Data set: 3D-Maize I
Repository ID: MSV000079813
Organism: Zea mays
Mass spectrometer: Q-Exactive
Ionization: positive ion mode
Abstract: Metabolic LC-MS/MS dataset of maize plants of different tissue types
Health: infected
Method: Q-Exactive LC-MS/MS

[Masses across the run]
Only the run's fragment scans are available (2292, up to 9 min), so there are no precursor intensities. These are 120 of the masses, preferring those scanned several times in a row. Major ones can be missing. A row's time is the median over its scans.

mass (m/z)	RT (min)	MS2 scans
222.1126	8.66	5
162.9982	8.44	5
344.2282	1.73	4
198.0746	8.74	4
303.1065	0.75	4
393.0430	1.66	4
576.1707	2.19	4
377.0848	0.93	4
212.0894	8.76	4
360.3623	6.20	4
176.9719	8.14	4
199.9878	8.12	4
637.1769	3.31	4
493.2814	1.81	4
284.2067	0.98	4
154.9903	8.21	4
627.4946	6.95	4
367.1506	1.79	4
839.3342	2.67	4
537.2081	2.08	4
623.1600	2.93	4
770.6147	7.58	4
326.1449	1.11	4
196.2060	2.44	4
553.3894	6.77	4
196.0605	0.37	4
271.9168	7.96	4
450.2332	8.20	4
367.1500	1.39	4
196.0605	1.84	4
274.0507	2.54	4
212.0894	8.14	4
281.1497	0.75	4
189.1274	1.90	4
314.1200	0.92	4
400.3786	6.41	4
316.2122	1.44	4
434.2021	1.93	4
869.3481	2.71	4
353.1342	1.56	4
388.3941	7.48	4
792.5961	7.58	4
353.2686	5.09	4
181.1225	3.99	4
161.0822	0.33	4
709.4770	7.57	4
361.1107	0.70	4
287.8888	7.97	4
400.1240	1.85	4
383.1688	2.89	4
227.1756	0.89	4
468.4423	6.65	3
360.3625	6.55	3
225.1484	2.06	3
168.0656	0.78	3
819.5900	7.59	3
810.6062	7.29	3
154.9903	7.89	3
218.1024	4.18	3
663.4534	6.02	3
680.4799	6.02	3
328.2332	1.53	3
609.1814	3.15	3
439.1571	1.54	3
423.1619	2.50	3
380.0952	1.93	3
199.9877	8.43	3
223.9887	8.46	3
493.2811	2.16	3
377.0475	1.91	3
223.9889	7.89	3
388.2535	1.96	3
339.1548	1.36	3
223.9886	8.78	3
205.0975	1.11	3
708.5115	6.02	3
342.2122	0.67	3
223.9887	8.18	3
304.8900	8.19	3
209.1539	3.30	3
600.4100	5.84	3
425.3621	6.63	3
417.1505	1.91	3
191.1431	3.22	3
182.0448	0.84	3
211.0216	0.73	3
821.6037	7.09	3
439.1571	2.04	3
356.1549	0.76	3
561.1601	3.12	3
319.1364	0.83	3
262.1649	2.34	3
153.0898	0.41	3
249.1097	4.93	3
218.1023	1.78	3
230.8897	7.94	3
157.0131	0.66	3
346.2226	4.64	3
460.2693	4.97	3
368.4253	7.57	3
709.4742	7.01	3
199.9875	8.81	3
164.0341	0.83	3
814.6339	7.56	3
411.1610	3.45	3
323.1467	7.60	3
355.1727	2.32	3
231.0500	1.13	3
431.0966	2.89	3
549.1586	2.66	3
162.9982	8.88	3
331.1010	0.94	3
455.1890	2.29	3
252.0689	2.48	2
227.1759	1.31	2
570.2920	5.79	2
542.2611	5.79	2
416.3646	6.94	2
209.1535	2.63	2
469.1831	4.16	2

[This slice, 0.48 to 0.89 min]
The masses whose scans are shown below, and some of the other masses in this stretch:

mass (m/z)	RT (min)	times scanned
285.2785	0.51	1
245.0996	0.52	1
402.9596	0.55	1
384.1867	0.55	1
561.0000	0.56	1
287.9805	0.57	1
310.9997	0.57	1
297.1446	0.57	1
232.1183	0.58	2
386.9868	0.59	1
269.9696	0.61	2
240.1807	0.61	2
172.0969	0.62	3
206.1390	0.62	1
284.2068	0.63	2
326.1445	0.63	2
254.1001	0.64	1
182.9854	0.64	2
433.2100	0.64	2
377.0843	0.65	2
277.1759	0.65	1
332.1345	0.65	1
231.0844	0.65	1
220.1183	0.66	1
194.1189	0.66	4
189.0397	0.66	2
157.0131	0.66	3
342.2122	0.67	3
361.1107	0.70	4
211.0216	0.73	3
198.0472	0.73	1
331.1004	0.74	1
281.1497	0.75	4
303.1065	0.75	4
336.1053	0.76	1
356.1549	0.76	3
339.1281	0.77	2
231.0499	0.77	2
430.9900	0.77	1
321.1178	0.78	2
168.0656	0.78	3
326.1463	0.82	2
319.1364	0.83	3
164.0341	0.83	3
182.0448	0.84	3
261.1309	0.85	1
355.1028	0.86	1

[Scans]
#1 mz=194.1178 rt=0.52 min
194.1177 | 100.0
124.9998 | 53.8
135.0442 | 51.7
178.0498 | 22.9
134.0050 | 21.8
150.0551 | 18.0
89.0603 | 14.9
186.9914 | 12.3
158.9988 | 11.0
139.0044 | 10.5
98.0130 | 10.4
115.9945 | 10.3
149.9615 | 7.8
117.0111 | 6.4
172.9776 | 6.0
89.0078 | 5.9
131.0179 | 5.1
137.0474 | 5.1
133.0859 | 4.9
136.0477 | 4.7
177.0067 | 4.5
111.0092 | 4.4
Best ion formula, uncertain: C11H16NO2+.

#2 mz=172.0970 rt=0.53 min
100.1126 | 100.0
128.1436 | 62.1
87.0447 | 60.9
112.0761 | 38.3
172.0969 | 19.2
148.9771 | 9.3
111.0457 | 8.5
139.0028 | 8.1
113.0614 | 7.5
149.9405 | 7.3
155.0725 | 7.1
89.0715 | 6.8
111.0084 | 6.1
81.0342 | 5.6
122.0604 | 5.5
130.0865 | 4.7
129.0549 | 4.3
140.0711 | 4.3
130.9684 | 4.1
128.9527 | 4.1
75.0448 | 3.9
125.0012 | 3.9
The ion is C8H14NO3+.
Annotated peaks:
172.0969: C8H14NO3+ precursor
140.0711: C7H10NO2+ (loss of CH4O)
130.0865: C6H12NO2+ (loss of C2H2O)
129.0549: C6H9O3+ (loss of C2H5N)
122.0604: C7H8NO+
112.0761: C6H10NO+ (loss of C2H4O2)
100.1126: C6H14N+ (loss of C2O3)
87.0447: C4H7O2+ (loss of C4H7NO)
81.0342: C5H5O+ (loss of C3H9NO2)

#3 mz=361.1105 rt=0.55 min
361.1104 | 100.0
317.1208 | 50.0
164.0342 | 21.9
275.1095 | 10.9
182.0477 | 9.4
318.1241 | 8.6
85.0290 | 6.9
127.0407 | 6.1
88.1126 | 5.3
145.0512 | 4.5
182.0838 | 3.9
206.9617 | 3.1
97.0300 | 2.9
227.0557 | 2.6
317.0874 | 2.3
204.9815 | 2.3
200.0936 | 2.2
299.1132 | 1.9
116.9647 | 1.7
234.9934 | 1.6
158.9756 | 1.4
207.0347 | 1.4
Likely formula C13H22O10 ([M+Na]+, ion C13H22NaO10+).
Chance of each structure for C13H22O10 [M+Na]+:
14% CC(O)C(C)OC1OC(COC(=O)CC(=O)O)C(O)C(O)C1O (in silico)
86% other
Annotated peaks:
361.1104: C13H22NaO10+ precursor
317.1208: C12H22NaO8+ (loss of CO2)
275.1095: C10H20NaO7+ (loss of C3H2O3)
227.0557: C10H11O6+
85.0290: C4H5O2+

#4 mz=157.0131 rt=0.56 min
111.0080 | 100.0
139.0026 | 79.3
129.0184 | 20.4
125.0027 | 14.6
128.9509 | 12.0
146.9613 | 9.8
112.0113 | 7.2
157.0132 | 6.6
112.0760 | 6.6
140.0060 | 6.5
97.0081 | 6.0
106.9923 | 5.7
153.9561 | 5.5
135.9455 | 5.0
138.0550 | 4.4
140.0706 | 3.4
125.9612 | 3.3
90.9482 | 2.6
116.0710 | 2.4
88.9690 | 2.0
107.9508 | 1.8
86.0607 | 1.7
The ion is C6H5O5+.
Annotated peaks:
157.0132: C6H5O5+ precursor
129.0184: C5H5O4+ (loss of CO)
111.0080: C5H3O3+ (loss of CH2O2)

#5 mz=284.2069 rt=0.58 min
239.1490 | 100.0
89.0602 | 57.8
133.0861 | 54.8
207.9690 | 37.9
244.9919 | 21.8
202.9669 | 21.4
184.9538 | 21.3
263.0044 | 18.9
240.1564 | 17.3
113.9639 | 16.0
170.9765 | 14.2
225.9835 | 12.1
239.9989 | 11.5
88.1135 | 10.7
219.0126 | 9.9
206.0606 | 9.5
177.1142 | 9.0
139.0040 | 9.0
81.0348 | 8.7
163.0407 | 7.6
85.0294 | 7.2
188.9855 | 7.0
Likely formula C12H26O6 ([M+NH4]+, ion C12H30NO6+). Likely class: Organooxygen compounds. This scan alone may not settle the call.
Chance of each structure for C12H26O6 [M+NH4]+:
49% 3,6,9,12,15-Pentaoxaheptadecan-1-ol, CCOCCOCCOCCOCCOCCO
51% other
Annotated peaks:
239.1490: C10H23O6+ (loss of C2H7N)
133.0861: C6H13O3+
89.0602: C4H9O2+
85.0294: C4H5O2+

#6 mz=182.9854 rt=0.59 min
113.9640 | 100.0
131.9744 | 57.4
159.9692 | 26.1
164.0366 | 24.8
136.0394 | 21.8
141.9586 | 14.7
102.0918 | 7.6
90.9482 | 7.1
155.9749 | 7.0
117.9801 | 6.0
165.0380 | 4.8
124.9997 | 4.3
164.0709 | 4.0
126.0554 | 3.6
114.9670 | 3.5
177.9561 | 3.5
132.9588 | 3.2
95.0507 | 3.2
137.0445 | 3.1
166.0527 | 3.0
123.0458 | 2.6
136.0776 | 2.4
Likely inorganic or metal-containing ion.

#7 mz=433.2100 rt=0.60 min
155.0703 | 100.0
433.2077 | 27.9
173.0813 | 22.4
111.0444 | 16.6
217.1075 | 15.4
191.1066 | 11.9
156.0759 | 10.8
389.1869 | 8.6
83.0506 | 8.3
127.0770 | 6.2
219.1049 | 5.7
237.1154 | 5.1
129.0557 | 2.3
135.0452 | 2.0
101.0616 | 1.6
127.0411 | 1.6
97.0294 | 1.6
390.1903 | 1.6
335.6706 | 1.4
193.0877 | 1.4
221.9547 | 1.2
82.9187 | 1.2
[M+H]+ of C20H32O10; best candidate, uncertain: 1,4,7,14,17,20-hexaoxacyclohexacosane-8,13,21,26-tetrone, O=C1CCCCC(=O)OCCOCCOC(=O)CCCCC(=O)OCCOCCO1. Likely class: Carboxylic acids and derivatives.
Chance of each structure for C20H32O10 [M+H]+:
65% 1,4,7,14,17,20-hexaoxacyclohexacosane-8,13,21,26-tetrone, O=C1CCCCC(=O)OCCOCCOC(=O)CCCCC(=O)OCCOCCO1
35% other
Annotated peaks:
433.2077: C20H33O10+ precursor
217.1075: C10H17O5+
191.1066: C12H15O2+
173.0813: C8H13O4+
155.0703: C8H11O3+
111.0444: C6H7O2+

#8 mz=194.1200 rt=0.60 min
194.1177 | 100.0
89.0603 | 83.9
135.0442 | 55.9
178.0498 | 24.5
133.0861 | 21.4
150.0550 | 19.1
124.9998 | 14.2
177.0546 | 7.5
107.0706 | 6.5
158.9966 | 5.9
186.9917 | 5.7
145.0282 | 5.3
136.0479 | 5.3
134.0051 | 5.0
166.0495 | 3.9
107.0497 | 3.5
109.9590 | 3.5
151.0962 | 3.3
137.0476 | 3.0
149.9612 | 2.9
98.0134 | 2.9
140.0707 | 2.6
Likely formula C11H15NO2 ([M+H]+, ion C11H16NO2+).
Annotated peaks:
194.1177: C11H16NO2+ precursor
150.0550: C8H8NO2+ (loss of C3H8)
135.0442: C8H7O2+ (loss of C3H9N)
107.0497: C7H7O+ (loss of C4H9NO)

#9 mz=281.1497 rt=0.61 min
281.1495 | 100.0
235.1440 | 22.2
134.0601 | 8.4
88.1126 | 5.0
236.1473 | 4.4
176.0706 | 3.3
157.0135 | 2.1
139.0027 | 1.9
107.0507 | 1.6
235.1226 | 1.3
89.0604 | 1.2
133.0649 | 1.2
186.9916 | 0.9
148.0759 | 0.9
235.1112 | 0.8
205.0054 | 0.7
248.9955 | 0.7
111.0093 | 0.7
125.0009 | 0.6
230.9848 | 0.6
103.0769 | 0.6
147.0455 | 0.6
Best ion formula, uncertain: C14H21N2O4+. Likely class: Carboxylic acids and derivatives.
Chance of each structure for C14H20N2O4 [M+H]+:
17% CCC(C)C(N=Cc1c(CO)cnc(C)c1O)C(=O)O
3% Val-Tyr, CC(C)C(N)C(=O)NC(Cc1ccc(O)cc1)C(=O)O
80% other
Annotated peaks:
281.1495: C14H21N2O4+ precursor
235.1440: C13H19N2O2+ (loss of CH2O2)
176.0706: C10H10NO2+
148.0759: C9H10NO+
134.0601: C8H8NO+
133.0649: C9H9O+
88.1126: C5H14N+

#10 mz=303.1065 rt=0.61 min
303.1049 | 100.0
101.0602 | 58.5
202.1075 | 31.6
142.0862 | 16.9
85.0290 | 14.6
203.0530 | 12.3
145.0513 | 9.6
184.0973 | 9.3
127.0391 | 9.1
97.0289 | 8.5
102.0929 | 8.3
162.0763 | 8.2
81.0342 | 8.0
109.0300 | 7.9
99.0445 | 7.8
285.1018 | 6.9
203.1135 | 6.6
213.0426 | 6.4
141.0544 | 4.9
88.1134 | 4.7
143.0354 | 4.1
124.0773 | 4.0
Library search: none. No confident formula. Fragments with one fitting formula: 101.0602 C5H9O2+, 99.0445 C5H7O2+, 97.0289 C5H5O2+, 85.0290 C4H5O2+, 81.0342 C5H5O+.

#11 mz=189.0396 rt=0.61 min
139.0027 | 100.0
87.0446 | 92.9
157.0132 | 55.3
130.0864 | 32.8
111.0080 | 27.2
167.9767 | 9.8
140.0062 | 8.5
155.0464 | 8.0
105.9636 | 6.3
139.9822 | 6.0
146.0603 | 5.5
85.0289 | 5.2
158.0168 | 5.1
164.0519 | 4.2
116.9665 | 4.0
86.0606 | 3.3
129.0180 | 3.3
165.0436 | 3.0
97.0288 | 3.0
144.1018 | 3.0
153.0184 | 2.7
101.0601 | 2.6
Likely formula C7H8O6 ([M+H]+, ion C7H9O6+).
Chance of each structure for C7H8O6 [M+H]+:
26% 2-(2-methoxy-2-oxoethylidene)butanedioic acid, COC(=O)C=C(CC(=O)O)C(=O)O
13% 3-(methoxycarbonyl)pent-2-enedioic acid, COC(=O)C(=CC(=O)O)CC(=O)O
61% other
Annotated peaks:
157.0132: C6H5O5+ (loss of CH4O)
111.0080: C5H3O3+ (loss of C2H6O3)
87.0446: C4H7O2+
85.0289: C4H5O2+

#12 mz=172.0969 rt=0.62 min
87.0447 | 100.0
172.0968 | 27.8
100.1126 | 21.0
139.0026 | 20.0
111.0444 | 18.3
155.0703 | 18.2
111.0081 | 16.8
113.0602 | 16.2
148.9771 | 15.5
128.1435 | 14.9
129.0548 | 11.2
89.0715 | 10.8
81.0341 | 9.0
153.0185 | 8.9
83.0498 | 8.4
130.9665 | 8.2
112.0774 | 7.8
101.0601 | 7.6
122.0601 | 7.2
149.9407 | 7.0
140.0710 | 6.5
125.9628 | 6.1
The ion is C8H14NO3+. This scan alone may not settle the call.
Annotated peaks:
172.0968: C8H14NO3+ precursor
155.0703: C8H11O3+ (loss of NH3)
140.0710: C7H10NO2+ (loss of CH4O)
129.0548: C6H9O3+ (loss of C2H5N)
122.0601: C7H8NO+
113.0602: C6H9O2+ (loss of C2H5NO)
111.0444: C6H7O2+ (loss of C2H7NO)
101.0601: C5H9O2+ (loss of C3H5NO)
100.1126: C6H14N+ (loss of C2O3)
87.0447: C4H7O2+ (loss of C4H7NO)
83.0498: C5H7O+ (loss of C3H7NO2)
81.0341: C5H5O+ (loss of C3H9NO2)

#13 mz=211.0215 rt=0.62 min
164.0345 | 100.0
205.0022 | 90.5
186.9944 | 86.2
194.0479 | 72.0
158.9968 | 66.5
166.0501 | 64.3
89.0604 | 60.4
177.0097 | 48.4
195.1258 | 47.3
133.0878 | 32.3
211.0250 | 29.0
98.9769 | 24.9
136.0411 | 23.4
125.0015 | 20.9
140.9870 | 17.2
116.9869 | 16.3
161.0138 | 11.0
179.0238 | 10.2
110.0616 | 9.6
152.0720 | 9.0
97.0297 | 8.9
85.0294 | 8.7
Appears at about the same time as scan 11, and together they fit one molecule, C7H8O6, as [M+H]+ there and [M+Na]+ here. That would make the ion C7H8NaO6+.

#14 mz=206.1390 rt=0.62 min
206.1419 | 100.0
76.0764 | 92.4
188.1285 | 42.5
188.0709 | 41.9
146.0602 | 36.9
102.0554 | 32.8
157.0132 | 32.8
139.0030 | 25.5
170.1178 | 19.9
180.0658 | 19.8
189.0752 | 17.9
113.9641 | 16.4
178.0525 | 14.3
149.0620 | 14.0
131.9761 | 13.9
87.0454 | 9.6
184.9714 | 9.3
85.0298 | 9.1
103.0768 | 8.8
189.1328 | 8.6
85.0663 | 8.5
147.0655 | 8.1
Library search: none. No confident formula. Mass differences fit H2O to 188.1285, 2 H2O to 170.1178. Fragments with one fitting formula: 102.0554 C4H8NO2+, 76.0764 C3H10NO+.

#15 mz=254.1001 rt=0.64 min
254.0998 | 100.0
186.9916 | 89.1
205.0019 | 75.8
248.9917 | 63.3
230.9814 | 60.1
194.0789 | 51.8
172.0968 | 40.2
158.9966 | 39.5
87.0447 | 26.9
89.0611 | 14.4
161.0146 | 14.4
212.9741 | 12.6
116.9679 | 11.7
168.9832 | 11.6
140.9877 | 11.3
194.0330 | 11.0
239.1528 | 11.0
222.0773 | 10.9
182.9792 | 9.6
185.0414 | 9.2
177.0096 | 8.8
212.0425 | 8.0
Best ion formula, uncertain: C10H17NNaO5+. This scan alone may not settle the call. Some main peaks are unassigned, so the spectrum may be mixed.

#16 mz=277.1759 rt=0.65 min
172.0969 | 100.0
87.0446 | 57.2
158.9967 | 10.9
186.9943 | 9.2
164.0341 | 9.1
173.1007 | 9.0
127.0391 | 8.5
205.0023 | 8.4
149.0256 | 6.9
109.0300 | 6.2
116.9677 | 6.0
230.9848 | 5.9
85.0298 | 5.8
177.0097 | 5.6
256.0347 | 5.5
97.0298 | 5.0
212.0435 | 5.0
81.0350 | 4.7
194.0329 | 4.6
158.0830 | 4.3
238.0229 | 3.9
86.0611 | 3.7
Best ion formula, uncertain: C12H25N2O5+. This scan alone may not settle the call.
Annotated peaks:
172.0969: C8H14NO3+
127.0391: C6H7O3+
87.0446: C4H7O2+

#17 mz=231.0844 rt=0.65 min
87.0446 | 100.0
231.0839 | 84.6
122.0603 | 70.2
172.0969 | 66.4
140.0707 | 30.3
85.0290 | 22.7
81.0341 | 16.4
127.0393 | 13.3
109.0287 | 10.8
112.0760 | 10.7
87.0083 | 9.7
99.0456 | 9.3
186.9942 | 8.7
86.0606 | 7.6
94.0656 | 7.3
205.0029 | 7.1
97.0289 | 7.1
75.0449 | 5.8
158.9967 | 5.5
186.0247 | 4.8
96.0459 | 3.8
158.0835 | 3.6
Best ion formula, uncertain: C8H16NaO6+. This spectrum alone may not be enough to confirm it.

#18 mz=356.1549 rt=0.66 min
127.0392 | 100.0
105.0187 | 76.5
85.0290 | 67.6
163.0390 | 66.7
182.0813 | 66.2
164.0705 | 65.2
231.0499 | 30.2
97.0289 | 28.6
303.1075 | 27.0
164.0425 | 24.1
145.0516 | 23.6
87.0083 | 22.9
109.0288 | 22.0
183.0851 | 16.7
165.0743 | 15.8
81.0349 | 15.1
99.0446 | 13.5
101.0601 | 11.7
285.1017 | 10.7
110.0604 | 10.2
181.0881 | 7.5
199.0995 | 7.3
Appears at about the same time as scan 3, and together they fit one molecule, C13H22O10, as [M+Na]+ there and [M+NH4]+ here. So this ion is probably C13H26NO10+.
Annotated peaks:
303.1075: C13H19O8+ (loss of 2 H2O + NH3)
182.0813: C9H12NO3+
164.0705: C9H10NO2+
163.0390: C9H7O3+
127.0392: C6H7O3+
109.0288: C6H5O2+
105.0187: C3H5O4+
101.0601: C5H9O2+
99.0446: C5H7O2+
97.0289: C5H5O2+
87.0083: C3H3O3+
85.0290: C4H5O2+

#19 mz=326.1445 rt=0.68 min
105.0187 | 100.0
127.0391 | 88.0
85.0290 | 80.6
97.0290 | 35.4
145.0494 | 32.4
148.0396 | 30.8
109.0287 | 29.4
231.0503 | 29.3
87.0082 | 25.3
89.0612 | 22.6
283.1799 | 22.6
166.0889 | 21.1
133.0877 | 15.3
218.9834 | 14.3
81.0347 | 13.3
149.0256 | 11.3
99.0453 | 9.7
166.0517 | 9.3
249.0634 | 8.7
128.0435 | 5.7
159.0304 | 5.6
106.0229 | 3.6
The ion is C12H24NO9+.
Annotated peaks:
231.0503: C9H11O7+
145.0494: C6H9O4+
127.0391: C6H7O3+
109.0287: C6H5O2+
105.0187: C3H5O4+
97.0290: C5H5O2+
87.0082: C3H3O3+
85.0290: C4H5O2+

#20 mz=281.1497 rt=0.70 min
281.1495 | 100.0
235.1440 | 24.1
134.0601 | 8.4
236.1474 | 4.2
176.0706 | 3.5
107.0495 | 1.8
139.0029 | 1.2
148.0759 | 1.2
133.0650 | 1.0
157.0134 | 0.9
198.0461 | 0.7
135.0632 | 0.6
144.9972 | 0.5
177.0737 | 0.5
Best ion formula, uncertain: C14H21N2O4+. Likely class: Carboxylic acids and derivatives.
Chance of each structure for C14H20N2O4 [M+H]+:
17% CCC(C)C(N=Cc1c(CO)cnc(C)c1O)C(=O)O
3% Val-Tyr, CC(C)C(N)C(=O)NC(Cc1ccc(O)cc1)C(=O)O
80% other
Annotated peaks:
281.1495: C14H21N2O4+ precursor
235.1440: C13H19N2O2+ (loss of CH2O2)
176.0706: C10H10NO2+
148.0759: C9H10NO+
134.0601: C8H8NO+
133.0650: C9H9O+
107.0495: C7H7O+

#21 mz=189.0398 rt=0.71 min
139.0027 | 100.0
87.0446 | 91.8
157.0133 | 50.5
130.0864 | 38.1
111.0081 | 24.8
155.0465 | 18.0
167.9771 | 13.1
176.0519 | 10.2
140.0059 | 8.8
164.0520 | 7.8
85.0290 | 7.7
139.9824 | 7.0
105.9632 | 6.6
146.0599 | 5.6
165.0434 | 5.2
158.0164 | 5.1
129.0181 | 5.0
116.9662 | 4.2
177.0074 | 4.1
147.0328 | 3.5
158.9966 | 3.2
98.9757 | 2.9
Likely formula C7H8O6 ([M+H]+, ion C7H9O6+).
Chance of each structure for C7H8O6 [M+H]+:
26% 2-(2-methoxy-2-oxoethylidene)butanedioic acid, COC(=O)C=C(CC(=O)O)C(=O)O
13% 3-(methoxycarbonyl)pent-2-enedioic acid, COC(=O)C(=CC(=O)O)CC(=O)O
61% other
Annotated peaks:
157.0133: C6H5O5+ (loss of CH4O)
129.0181: C5H5O4+ (loss of C2H4O2)
111.0081: C5H3O3+ (loss of C2H6O3)
87.0446: C4H7O2+
85.0290: C4H5O2+

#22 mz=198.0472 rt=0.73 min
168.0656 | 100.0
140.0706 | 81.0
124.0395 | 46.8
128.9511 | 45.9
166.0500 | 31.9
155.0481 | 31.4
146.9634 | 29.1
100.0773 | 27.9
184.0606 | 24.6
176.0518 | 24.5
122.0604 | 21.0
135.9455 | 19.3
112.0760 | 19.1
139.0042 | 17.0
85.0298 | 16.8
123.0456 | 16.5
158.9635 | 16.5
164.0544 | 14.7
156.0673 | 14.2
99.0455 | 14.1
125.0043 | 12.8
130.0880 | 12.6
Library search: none. No confident formula. Fragments with one fitting formula: 124.0395 C6H6NO2+, 122.0604 C7H8NO+.

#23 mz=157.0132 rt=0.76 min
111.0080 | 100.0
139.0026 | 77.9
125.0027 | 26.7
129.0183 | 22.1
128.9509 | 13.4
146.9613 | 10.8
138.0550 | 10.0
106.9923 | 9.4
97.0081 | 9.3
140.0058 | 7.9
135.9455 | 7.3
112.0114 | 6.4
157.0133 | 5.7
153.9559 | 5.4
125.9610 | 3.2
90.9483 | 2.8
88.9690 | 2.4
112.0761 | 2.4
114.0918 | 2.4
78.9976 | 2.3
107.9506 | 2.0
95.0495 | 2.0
The ion is C6H5O5+.
Annotated peaks:
157.0133: C6H5O5+ precursor
129.0183: C5H5O4+ (loss of CO)
111.0080: C5H3O3+ (loss of CH2O2)

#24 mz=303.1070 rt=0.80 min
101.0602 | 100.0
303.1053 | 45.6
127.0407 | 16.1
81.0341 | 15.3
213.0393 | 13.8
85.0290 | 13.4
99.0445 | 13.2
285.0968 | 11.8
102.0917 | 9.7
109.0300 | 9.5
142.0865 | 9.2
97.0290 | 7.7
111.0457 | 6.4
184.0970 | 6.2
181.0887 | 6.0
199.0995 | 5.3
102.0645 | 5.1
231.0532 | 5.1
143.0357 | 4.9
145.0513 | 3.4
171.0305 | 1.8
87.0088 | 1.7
The ion is C13H19O8+. This ion alone may not settle the call.
Annotated peaks:
303.1053: C13H19O8+ precursor
285.0968: C13H17O7+ (loss of H2O)
213.0393: C9H9O6+ (loss of C4H10O2)
101.0602: C5H9O2+
99.0445: C5H7O2+
97.0290: C5H5O2+
85.0290: C4H5O2+
81.0341: C5H5O+

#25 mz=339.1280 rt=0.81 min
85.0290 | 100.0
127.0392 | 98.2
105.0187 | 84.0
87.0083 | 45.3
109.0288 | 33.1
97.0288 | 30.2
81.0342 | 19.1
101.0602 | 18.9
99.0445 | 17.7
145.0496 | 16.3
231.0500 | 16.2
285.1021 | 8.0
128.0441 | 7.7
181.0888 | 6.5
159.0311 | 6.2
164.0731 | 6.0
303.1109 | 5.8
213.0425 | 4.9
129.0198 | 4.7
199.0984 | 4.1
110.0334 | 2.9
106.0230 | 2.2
This mass peaks at the same time as that of scan 3, and together they fit one molecule, C13H22O10, as [M+Na]+ there and [M+H]+ here. So this ion is probably C13H23O10+.
Annotated peaks:
145.0496: C6H9O4+
127.0392: C6H7O3+
109.0288: C6H5O2+
105.0187: C3H5O4+
101.0602: C5H9O2+
99.0445: C5H7O2+
97.0288: C5H5O2+
87.0083: C3H3O3+
85.0290: C4H5O2+
81.0342: C5H5O+

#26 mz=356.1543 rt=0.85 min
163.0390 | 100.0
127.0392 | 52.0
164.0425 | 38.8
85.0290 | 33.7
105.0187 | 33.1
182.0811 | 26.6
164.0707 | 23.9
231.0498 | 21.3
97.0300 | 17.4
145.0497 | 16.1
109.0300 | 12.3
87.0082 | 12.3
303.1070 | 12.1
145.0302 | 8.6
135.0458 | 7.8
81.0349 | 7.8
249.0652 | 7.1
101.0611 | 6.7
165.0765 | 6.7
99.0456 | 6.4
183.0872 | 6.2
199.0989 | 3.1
This mass peaks at the same time as that of scan 3, and together they fit one molecule, C13H22O10, as [M+Na]+ there and [M+NH4]+ here. The ion is then C13H26NO10+.
Annotated peaks:
303.1070: C13H19O8+ (loss of 2 H2O + NH3)
182.0811: C9H12NO3+
164.0707: C9H10NO2+
163.0390: C9H7O3+
145.0497: C6H9O4+
127.0392: C6H7O3+
105.0187: C3H5O4+
87.0082: C3H3O3+
85.0290: C4H5O2+

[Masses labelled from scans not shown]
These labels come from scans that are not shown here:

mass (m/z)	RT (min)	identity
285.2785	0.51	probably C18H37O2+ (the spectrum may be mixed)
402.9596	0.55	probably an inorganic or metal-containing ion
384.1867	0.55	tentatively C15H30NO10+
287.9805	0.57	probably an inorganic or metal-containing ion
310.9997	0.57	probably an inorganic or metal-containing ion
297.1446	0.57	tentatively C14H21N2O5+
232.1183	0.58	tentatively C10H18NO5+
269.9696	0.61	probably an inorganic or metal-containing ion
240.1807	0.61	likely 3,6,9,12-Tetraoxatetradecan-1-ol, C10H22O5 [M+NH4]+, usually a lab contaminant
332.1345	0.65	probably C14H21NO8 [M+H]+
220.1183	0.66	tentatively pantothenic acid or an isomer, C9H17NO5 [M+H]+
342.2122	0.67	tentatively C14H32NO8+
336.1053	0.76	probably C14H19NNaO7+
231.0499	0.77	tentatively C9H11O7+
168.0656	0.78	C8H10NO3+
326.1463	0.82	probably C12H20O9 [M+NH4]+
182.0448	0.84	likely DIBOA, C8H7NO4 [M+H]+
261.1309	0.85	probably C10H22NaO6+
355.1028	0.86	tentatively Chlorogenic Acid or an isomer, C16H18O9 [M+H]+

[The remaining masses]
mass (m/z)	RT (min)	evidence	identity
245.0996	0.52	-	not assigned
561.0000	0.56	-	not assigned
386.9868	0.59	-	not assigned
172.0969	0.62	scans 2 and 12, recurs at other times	C8H14NO3+ (perhaps background, or a peak's tail)
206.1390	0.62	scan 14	not assigned
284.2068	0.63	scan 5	probably C12H26O6 [M+NH4]+
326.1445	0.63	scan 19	C12H24NO9+
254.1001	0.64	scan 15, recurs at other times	tentatively C10H17NNaO5+ (the spectrum may be mixed) (perhaps background, or a peak's tail)
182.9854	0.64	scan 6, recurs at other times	probably an inorganic or metal-containing ion (perhaps background, or a peak's tail)
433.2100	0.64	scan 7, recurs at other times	tentatively 1,4,7,14,17,20-hexaoxacyclohexacosane-8,13,21,26-tetrone, C20H32O10 [M+H]+, usually a lab contaminant (perhaps background, or a peak's tail)
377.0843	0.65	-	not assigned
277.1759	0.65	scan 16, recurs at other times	tentatively C12H25N2O5+ (perhaps background, or a peak's tail)
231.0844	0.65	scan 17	tentatively C8H16NaO6+
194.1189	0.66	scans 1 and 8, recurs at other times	probably C11H15NO2 [M+H]+ (perhaps background, or a peak's tail)
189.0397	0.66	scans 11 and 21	probably C7H8O6 [M+H]+
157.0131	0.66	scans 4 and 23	C6H5O5+
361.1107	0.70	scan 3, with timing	probably [M+Na]+ of the molecule that gives 339.1281 (C13H22O10)
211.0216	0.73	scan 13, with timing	probably [M+Na]+ of the molecule that gives 189.0397 (C7H8O6)
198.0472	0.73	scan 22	not assigned
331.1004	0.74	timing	probably [M+Na]+ of the molecule that gives 326.1463 (C12H20O9)
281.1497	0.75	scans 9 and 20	tentatively C14H21N2O4+
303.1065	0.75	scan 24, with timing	probably [M+H-2H2O]+ of the molecule that gives 339.1281 (C13H22O10)
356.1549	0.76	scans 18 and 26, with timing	probably [M+NH4]+ of the molecule that gives 339.1281 (C13H22O10)
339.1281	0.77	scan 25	probably C13H22O10 [M+H]+
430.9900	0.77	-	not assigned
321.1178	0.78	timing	probably [M+H-H2O]+ of the molecule that gives 339.1281 (C13H22O10)
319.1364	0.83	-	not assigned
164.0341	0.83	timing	probably [M+H-H2O]+ of the molecule that gives 182.0448 (likely DIBOA)

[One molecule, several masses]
- At 0.66 min, 2 masses probably come from one molecule, C7H8O6: 189.0397 [M+H]+ and 211.0216 [M+Na]+.
- At 0.77 min, 5 masses probably come from one molecule, C13H22O10: 339.1281 [M+H]+, 361.1107 [M+Na]+, 356.1549 [M+NH4]+, 321.1178 [M+H-H2O]+ and 303.1065 [M+H-2H2O]+.
- At 0.82 min, 2 masses probably come from one molecule, C12H20O9: 326.1463 [M+NH4]+ and 331.1004 [M+Na]+.
- At 0.84 min, 2 masses probably come from one molecule, likely DIBOA (C8H7NO4): 182.0448 [M+H]+ and 164.0341 [M+H-H2O]+.